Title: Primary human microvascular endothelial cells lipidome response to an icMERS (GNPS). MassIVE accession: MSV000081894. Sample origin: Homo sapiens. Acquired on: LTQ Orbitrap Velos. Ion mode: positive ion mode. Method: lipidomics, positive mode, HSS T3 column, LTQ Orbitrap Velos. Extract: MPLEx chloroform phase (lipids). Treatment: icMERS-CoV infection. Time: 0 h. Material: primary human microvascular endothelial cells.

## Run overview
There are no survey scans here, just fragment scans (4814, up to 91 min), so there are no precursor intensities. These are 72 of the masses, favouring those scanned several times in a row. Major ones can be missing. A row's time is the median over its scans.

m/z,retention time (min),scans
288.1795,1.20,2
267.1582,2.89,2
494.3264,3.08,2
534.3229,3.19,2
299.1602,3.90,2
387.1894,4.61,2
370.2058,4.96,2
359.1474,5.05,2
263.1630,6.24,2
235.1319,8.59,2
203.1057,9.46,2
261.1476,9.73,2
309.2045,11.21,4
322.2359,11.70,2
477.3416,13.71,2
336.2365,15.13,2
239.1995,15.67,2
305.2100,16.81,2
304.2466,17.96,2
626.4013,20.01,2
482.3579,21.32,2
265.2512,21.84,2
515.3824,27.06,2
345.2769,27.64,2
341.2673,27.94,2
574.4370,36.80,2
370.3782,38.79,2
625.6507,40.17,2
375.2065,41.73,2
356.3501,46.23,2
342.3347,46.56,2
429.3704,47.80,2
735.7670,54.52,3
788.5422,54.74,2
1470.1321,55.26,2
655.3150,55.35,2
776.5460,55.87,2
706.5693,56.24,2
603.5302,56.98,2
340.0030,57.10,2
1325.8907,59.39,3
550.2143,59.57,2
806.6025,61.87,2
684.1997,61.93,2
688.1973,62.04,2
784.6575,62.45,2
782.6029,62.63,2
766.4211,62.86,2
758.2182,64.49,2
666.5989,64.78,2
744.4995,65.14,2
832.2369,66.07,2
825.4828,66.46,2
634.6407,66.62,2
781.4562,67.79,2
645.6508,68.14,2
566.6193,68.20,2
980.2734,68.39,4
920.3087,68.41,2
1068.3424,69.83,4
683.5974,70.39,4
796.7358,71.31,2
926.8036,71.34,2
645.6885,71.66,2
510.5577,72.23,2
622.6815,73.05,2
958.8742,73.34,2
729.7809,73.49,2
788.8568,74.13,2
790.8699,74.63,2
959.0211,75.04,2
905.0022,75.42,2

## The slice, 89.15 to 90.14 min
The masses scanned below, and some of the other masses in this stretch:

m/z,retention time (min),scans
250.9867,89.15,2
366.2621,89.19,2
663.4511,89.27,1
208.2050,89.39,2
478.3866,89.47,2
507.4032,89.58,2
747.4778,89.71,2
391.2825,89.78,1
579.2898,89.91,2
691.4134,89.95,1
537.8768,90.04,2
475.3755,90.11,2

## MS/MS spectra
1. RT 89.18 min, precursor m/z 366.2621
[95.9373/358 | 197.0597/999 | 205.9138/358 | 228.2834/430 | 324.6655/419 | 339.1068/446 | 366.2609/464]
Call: Tentative composition C21H36NO4+.

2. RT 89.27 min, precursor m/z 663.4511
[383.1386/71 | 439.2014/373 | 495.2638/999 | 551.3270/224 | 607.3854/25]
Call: Tris(2,4-di-tert-butylphenyl)phosphate, C42H63O4P, [M+H]+, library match (level 2). SMILES CC(C)(C)c1ccc(OP(=O)(Oc2ccc(C(C)(C)C)cc2C(C)(C)C)Oc2ccc(C(C)(C)C)cc2C(C)(C)C)c(C(C)(C)C)c1.
Peak assignments: m/z 383.1386 C22H24O4P+ | m/z 439.2014 C26H32O4P+ | m/z 495.2638 C30H40O4P+ | m/z 551.3270 C34H48O4P+

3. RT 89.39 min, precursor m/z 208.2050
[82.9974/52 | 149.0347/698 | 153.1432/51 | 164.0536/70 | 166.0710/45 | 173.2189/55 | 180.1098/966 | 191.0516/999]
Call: Tentative composition C14H26N+. Much of the strong signal is not assigned to this ion.

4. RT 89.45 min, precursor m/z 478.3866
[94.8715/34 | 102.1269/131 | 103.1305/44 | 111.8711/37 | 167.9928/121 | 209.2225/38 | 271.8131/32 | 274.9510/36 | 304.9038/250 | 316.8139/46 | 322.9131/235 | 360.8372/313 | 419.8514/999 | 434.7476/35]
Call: Tentative composition C29H52NO4+. This scan alone may not settle the call. Much of the strong signal is not assigned to this ion.

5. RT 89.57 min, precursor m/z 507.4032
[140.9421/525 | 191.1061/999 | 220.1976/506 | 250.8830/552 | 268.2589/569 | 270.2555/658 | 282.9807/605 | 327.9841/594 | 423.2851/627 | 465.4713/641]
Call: Tentative composition C31H55O5+.

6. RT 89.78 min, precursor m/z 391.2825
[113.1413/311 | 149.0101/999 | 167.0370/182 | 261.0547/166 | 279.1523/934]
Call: Tentative composition C24H39O4+. Much of the strong signal is not assigned to this ion.

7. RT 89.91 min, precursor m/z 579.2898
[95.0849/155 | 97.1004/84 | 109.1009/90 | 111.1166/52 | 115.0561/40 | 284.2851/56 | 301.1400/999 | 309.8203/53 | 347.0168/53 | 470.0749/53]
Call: Tentative composition C32H44NaO8+. (p = 0.59).
Peak assignments: m/z 95.0849 C7H11+ | m/z 97.1004 C7H13+ | m/z 109.1009 C8H13+ | m/z 111.1166 C8H15+ | m/z 301.1400 C16H22NaO4+

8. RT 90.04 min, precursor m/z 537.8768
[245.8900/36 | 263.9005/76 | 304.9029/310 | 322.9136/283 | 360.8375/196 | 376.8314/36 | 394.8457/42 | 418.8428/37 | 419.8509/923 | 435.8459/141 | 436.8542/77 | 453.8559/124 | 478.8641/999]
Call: Likely inorganic or metal-containing ion. (p = 0.80)

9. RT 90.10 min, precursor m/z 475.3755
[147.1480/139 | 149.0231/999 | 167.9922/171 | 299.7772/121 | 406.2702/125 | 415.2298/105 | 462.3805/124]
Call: Tentative composition C30H51O4+. (p = 0.74). Likely class: Benzene and substituted derivatives.
Possible structures for C30H50O4 [M+H]+ (probability): Diundecyl phthalate, CCCCCCCCCCCOC(=O)c1ccccc1C(=O)OCCCCCCCCCCC (20%) | bis(9-methyldecyl) benzene-1,2-dicarboxylate, CC(C)CCCCCCCCOC(=O)c1ccccc1C(=O)OCCCCCCCCC(C)C (4%) | none of these (76%)
Peak assignments: m/z 149.0231 C8H5O3+

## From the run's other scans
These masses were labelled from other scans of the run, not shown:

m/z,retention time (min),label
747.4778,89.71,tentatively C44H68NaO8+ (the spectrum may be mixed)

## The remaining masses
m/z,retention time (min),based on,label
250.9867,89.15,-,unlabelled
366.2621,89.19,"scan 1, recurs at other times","tentatively C21H36NO4+ (perhaps background, or a peak's tail)"
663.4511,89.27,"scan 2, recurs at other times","putatively Tris(2,4-di-tert-butylphenyl)phosphate, C42H63O4P [M+H]+, usually a lab contaminant (perhaps background, or a peak's tail)"
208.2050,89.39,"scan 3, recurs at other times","tentatively C14H26N+ (the spectrum may be mixed) (perhaps background, or a peak's tail)"
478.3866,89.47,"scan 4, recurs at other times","tentatively C29H52NO4+ (the spectrum may be mixed) (perhaps background, or a peak's tail)"
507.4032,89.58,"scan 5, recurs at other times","tentatively C31H55O5+ (perhaps background, or a peak's tail)"
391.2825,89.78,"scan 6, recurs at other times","tentatively C24H39O4+ (the spectrum may be mixed) (perhaps background, or a peak's tail)"
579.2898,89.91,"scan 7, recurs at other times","tentatively C32H44NaO8+ (perhaps background, or a peak's tail)"
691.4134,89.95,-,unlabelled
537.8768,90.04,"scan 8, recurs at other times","probably an inorganic or metal-containing ion (perhaps background, or a peak's tail)"
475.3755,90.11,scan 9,tentatively C30H51O4+